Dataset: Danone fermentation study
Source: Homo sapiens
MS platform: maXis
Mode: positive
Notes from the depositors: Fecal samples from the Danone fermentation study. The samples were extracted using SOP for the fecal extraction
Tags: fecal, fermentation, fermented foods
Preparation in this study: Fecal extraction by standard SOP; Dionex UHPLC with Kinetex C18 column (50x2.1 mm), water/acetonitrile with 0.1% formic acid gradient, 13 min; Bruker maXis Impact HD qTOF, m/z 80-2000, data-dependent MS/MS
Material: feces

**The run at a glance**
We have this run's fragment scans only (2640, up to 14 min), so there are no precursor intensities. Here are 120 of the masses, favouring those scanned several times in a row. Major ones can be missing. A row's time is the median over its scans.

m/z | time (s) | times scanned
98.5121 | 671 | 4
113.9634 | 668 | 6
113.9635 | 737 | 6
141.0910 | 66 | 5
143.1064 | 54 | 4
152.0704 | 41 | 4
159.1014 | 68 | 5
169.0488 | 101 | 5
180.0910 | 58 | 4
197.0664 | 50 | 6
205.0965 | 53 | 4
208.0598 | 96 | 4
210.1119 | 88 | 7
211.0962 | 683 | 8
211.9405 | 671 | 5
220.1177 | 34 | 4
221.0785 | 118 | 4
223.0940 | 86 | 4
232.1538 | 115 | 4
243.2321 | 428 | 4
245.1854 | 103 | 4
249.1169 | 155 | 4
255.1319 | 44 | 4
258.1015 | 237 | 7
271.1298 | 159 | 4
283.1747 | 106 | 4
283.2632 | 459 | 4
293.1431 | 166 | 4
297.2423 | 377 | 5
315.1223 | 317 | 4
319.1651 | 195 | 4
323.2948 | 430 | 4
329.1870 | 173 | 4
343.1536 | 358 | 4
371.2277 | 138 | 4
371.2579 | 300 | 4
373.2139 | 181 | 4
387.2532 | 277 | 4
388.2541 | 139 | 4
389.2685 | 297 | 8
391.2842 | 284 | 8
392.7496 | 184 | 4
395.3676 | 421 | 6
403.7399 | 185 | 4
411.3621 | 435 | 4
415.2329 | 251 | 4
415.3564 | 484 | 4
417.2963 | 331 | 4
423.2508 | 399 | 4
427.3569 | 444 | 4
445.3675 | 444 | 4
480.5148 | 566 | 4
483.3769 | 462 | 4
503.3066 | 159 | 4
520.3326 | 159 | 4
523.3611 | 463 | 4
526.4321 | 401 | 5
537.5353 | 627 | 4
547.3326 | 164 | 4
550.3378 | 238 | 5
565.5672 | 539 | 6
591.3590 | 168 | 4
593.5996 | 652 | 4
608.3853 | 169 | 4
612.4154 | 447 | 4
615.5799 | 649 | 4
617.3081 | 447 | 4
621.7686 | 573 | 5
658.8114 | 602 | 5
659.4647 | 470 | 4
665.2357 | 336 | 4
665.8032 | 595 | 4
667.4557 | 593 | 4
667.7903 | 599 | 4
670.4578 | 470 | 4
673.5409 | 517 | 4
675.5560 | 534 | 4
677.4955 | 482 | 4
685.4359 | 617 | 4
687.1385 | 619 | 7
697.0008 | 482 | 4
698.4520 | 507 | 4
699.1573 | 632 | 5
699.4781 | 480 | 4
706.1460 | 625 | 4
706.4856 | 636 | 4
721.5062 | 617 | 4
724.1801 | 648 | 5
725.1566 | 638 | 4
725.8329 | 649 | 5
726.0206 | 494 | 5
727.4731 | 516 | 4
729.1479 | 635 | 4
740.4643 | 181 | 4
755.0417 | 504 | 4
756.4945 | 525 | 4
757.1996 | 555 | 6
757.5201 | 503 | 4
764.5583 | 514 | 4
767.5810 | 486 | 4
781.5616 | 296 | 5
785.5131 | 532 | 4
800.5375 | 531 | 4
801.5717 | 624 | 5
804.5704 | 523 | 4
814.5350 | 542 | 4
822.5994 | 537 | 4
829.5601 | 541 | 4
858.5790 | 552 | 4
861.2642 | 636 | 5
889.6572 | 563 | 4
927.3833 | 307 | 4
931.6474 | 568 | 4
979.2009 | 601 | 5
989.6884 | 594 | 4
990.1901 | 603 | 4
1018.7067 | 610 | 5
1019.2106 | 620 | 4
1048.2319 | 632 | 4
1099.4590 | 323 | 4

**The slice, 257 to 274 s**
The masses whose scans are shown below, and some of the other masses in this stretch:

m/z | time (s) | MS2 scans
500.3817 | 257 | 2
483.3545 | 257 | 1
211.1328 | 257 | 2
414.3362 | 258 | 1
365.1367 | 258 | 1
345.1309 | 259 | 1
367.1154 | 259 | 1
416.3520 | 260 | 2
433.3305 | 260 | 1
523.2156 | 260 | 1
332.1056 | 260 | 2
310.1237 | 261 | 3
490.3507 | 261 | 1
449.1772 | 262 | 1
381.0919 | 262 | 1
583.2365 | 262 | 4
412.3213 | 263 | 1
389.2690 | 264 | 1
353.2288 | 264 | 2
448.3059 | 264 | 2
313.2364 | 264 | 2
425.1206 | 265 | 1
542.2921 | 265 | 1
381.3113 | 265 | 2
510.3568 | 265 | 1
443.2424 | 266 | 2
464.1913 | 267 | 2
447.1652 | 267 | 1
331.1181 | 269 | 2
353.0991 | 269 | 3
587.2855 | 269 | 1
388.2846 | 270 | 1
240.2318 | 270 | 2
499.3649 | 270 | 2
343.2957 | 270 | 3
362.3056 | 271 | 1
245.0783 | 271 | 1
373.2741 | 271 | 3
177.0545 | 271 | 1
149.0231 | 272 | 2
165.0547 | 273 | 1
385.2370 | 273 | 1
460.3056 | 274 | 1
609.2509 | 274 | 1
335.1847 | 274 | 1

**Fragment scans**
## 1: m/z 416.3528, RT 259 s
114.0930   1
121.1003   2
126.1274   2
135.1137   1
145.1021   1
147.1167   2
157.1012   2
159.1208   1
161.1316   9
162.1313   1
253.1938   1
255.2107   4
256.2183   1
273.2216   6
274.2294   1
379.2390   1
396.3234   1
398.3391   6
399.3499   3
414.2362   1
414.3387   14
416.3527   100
Composition C27H46NO2+; not identified further. A better scan would help confirm this. (p = 0.98).
Assigned peaks: m/z 416.3527 C27H46NO2+ (precursor) | m/z 399.3499 C27H45NO+• | m/z 273.2216 C19H29O+ | m/z 255.2107 C19H27+ | m/z 161.1316 C12H17+ | m/z 157.1012 C12H13+ | m/z 147.1167 C11H15+ | m/z 126.1274 C8H16N+ | m/z 121.1003 C9H13+

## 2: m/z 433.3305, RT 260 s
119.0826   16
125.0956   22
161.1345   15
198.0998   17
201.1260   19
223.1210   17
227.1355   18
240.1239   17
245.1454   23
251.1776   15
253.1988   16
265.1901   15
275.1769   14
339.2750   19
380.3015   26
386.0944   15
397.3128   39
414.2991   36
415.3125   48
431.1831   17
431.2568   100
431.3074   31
Tentative composition C27H45O4+. Some main peaks are unassigned, so the spectrum may be mixed.

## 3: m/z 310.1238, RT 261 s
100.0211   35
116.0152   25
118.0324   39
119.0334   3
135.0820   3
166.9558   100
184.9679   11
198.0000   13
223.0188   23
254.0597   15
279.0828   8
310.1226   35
Likely formula C12H24NO4PS ([M+H]+, ion C12H25NO4PS+). (p = 0.82).
Assigned peaks: m/z 310.1226 C12H25NO4PS+ (precursor) | m/z 254.0597 C8H17NO4PS+ | m/z 223.0188 C7H12O4PS+ | m/z 166.9558 C3H4O4PS+ | m/z 118.0324 C4H8NOS+ | m/z 100.0211 C4H6NS+

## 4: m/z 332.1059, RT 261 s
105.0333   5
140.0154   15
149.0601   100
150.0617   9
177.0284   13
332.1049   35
Appears at about the same time as scan 3, and together they fit one molecule, C12H24NO4PS, as [M+H]+ there and [M+Na]+ here. From this scan alone: Tentative composition C18H19ClNO3+. A better scan would help confirm this. (p = 0.77).
Assigned peaks: m/z 332.1049 C18H19ClNO3+ (precursor) | m/z 149.0601 C9H9O2+ | m/z 105.0333 C7H5O+

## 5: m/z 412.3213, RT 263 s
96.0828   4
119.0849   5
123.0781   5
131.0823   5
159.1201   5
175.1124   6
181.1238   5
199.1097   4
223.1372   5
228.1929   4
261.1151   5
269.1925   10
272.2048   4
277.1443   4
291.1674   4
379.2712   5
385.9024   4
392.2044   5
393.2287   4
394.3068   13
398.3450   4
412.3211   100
Tentative composition C27H42NO2+.

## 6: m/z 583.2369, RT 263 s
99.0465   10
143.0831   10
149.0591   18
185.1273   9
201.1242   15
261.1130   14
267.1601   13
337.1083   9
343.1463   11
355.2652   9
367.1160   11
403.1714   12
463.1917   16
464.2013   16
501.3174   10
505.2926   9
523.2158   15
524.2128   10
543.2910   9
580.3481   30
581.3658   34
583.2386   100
Composition C26H40NaO13+; not identified further. A better scan would help confirm this.

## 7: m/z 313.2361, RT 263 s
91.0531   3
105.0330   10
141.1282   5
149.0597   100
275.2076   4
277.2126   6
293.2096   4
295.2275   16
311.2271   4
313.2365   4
Likely formula C18H32O4 ([M+H]+, ion C18H33O4+). A better scan would help confirm this. (p = 0.78).
Assigned peaks: m/z 313.2365 C18H33O4+ (precursor) | m/z 295.2275 C18H31O3+ | m/z 149.0597 C9H9O2+ | m/z 105.0330 C7H5O+

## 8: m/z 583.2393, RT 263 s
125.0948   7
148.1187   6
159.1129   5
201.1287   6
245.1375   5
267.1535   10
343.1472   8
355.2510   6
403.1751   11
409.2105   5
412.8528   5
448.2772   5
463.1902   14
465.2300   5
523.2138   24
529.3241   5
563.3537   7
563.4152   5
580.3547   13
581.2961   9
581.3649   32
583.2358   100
Tentative composition C28H39O13+. A better scan would help confirm this.

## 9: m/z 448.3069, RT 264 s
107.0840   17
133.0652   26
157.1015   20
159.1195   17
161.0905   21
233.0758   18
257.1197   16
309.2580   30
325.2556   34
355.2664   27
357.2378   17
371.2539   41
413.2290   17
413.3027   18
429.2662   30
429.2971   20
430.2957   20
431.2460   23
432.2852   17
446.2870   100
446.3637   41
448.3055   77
Composition C26H42NO5+; not identified further. A better scan would help confirm this.

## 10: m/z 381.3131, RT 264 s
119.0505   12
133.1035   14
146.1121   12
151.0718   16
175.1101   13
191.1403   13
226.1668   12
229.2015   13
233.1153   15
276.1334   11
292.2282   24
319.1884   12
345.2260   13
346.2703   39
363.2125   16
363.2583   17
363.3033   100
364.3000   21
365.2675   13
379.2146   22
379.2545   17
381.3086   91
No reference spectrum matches. Formula: undetermined. Precursor loses H2O to 363.3033.

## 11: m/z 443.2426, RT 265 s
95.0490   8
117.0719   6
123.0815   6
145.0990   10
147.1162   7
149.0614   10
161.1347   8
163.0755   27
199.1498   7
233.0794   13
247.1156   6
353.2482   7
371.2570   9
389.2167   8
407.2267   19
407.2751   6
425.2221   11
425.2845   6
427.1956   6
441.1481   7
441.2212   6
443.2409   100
Composition C26H35O6+; not identified further.

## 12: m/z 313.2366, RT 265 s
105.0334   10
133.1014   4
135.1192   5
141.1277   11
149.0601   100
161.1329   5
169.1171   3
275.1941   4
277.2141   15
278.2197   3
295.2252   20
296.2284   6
Likely formula C18H32O4 ([M+H]+, ion C18H33O4+). (p = 0.78).
Assigned peaks: m/z 295.2252 C18H31O3+ | m/z 161.1329 C12H17+ | m/z 149.0601 C9H9O2+ | m/z 141.1277 C9H17O+ | m/z 105.0334 C7H5O+

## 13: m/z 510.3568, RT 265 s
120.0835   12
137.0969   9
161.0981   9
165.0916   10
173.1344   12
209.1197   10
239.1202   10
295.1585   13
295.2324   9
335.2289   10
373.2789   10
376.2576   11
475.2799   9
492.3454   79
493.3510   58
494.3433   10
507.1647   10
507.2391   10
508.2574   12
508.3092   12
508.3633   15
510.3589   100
Tentative composition C32H48NO4+. A better scan would help confirm this.

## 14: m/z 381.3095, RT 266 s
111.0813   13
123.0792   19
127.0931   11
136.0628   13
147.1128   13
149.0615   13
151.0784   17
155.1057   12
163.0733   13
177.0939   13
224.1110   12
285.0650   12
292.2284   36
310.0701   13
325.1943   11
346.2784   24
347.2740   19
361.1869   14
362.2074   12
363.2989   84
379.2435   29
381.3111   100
Composition C22H41N2O3+; not identified further. A better scan would help confirm this.

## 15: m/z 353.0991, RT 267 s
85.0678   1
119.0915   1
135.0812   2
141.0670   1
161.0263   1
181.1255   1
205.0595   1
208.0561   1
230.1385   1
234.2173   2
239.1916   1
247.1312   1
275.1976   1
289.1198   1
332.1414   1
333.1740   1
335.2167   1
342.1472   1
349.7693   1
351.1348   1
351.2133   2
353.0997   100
Tentative composition C18H18NaO6+.

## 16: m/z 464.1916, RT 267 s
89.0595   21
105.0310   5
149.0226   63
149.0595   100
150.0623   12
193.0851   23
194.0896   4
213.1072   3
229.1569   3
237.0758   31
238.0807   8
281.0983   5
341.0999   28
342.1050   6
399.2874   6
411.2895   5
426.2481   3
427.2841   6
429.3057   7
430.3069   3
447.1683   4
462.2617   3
Likely formula C23H26O9 ([M+NH4]+, ion C23H30NO9+). A better scan would help confirm this. (p = 0.72).
Assigned peaks: m/z 237.0758 C12H13O5+ | m/z 193.0851 C11H13O3+ | m/z 149.0595 C9H9O2+ | m/z 149.0226 C8H5O3+ | m/z 89.0595 C4H9O2+

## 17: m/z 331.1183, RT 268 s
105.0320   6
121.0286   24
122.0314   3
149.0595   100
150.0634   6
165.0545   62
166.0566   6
Likely formula C18H18O6 ([M+H]+, ion C18H19O6+). (p = 0.96). Likely class: Benzene and substituted derivatives.
Assigned peaks: m/z 165.0545 C9H9O3+ | m/z 149.0595 C9H9O2+ | m/z 121.0286 C7H5O2+
Possible structures for C18H18O6 [M+H]+ (probability): O=C(OCCOCCOC(=O)c1ccc(O)cc1)c1ccccc1 (in silico) 0.15 | O=C(OCCOCCOC(=O)c1ccccc1O)c1ccccc1 (in silico) 0.03 | something else 0.82

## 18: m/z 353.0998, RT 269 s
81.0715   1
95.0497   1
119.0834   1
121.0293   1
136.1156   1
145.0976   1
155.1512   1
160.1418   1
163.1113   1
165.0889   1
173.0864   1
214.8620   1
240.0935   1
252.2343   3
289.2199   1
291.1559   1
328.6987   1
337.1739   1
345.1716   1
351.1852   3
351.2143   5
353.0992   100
Comes out with scan 17, and together they fit one molecule, C18H18O6, as [M+H]+ there and [M+Na]+ here. That would make the ion C18H18NaO6+.

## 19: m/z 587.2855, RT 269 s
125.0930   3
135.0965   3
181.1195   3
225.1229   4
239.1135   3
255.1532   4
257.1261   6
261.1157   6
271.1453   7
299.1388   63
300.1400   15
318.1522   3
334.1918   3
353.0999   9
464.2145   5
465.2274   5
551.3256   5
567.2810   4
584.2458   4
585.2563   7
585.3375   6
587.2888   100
Tentative composition C33H39N4O6+. (p = 0.59).
Assigned peaks: m/z 587.2888 C33H39N4O6+ (precursor) | m/z 334.1918 C21H24N3O+ | m/z 299.1388 C17H19N2O3+ | m/z 257.1261 C12H19NO5+• | m/z 239.1135 C10H15N4O3+ | m/z 225.1229 C11H17N2O3+
Possible structures for C33H38N4O6 [M+H]+ (probability): CC=C1C(=Cc2[nH]c(C=c3[nH]c(=CC4=NC(=O)C(CC)=C4C)c(C)c3CCC(=O)O)c(CCC(=O)O)c2C)N=C(O)C1C 0.20 | something else 0.80

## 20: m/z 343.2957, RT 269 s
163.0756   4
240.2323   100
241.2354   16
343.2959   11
Composition C19H39N2O3+; not identified further. (p = 1.00). Likely class: Carboxylic acids and derivatives.
Assigned peaks: m/z 343.2959 C19H39N2O3+ (precursor) | m/z 240.2323 C15H30NO+ | m/z 163.0756 C10H11O2+

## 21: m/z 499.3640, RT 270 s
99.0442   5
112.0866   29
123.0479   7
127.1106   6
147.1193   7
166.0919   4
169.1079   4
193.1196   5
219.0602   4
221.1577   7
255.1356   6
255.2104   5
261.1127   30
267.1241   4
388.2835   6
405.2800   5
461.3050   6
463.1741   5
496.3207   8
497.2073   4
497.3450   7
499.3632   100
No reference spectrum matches. Formula: undetermined. Fragments with one fitting formula: 169.1079 C7H13N4O+, 112.0866 C5H10N3+, 99.0442 C5H7O2+.

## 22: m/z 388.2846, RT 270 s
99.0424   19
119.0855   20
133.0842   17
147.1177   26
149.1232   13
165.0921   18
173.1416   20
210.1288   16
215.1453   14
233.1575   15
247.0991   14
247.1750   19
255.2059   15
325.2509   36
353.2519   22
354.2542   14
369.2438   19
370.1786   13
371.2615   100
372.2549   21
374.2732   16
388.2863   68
Tentative composition C24H38NO3+.

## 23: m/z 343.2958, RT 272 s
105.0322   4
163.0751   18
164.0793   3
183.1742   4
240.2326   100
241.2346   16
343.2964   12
Composition C19H39N2O3+; not identified further. (p = 1.00).
Assigned peaks: m/z 343.2964 C19H39N2O3+ (precursor) | m/z 240.2326 C15H30NO+ | m/z 163.0751 C10H11O2+

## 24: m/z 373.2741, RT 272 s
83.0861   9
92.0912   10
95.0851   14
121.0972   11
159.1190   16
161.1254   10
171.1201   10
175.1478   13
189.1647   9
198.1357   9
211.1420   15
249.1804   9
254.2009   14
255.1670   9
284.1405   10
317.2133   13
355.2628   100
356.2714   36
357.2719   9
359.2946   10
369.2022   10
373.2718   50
Composition C24H37O3+; not identified further. (p = 0.99). Likely class: Steroids and steroid derivatives.
Assigned peaks: m/z 373.2718 C24H37O3+ (precursor) | m/z 356.2714 C24H36O2+• | m/z 355.2628 C24H35O2+ | m/z 175.1478 C13H19+ | m/z 95.0851 C7H11+ | m/z 83.0861 C6H11+

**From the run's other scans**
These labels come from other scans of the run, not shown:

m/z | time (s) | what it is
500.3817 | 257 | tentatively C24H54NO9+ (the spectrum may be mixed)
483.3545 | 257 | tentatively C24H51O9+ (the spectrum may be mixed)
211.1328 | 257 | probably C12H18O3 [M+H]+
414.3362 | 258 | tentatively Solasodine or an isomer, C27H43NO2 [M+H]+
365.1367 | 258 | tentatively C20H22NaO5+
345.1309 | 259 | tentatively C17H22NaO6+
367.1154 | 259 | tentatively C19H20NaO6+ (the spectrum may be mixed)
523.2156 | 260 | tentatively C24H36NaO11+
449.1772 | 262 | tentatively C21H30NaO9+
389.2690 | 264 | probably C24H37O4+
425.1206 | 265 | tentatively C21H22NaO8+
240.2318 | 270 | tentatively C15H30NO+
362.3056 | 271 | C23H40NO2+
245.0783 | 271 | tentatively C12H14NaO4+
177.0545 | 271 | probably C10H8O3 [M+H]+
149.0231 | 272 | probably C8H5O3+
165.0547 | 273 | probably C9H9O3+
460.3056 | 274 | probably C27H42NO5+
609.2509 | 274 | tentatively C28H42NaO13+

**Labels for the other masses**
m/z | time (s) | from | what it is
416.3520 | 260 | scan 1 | probably C27H46NO2+
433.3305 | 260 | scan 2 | tentatively C27H45O4+ (the spectrum may be mixed)
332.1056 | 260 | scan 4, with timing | tentatively C18H19ClNO3+, though it may just be [M+Na]+ of the molecule that gives 310.1237 (C12H24NO4PS)
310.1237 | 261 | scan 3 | probably C12H24NO4PS [M+H]+
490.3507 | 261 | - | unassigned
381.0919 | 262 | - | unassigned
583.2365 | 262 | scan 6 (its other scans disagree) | probably C26H40NaO13+
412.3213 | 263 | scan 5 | tentatively C27H42NO2+
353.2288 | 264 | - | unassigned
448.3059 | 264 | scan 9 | probably C26H42NO5+
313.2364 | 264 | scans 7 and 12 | probably C18H32O4 [M+H]+
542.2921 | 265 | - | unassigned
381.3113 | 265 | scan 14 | probably C22H41N2O3+
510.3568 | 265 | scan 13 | tentatively C32H48NO4+
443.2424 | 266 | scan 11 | probably C26H35O6+
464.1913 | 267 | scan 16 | probably C23H26O9 [M+NH4]+
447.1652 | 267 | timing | probably [M+H]+ of the molecule that gives 464.1913 (C23H26O9)
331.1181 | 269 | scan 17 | probably C18H18O6 [M+H]+
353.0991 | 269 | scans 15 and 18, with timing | probably [M+Na]+ of the molecule that gives 331.1181 (C18H18O6)
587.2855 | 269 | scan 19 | tentatively C33H39N4O6+
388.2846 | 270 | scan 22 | tentatively C24H38NO3+
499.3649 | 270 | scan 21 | unassigned
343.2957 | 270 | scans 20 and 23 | C19H39N2O3+
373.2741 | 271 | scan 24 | C24H37O3+
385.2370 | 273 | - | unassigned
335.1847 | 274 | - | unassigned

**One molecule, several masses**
- At 267 s, 2 masses probably come from one molecule, C23H26O9: 464.1913 [M+NH4]+ and 447.1652 [M+H]+.
- At 269 s, 2 masses probably come from one molecule, C18H18O6: 331.1181 [M+H]+ and 353.0991 [M+Na]+.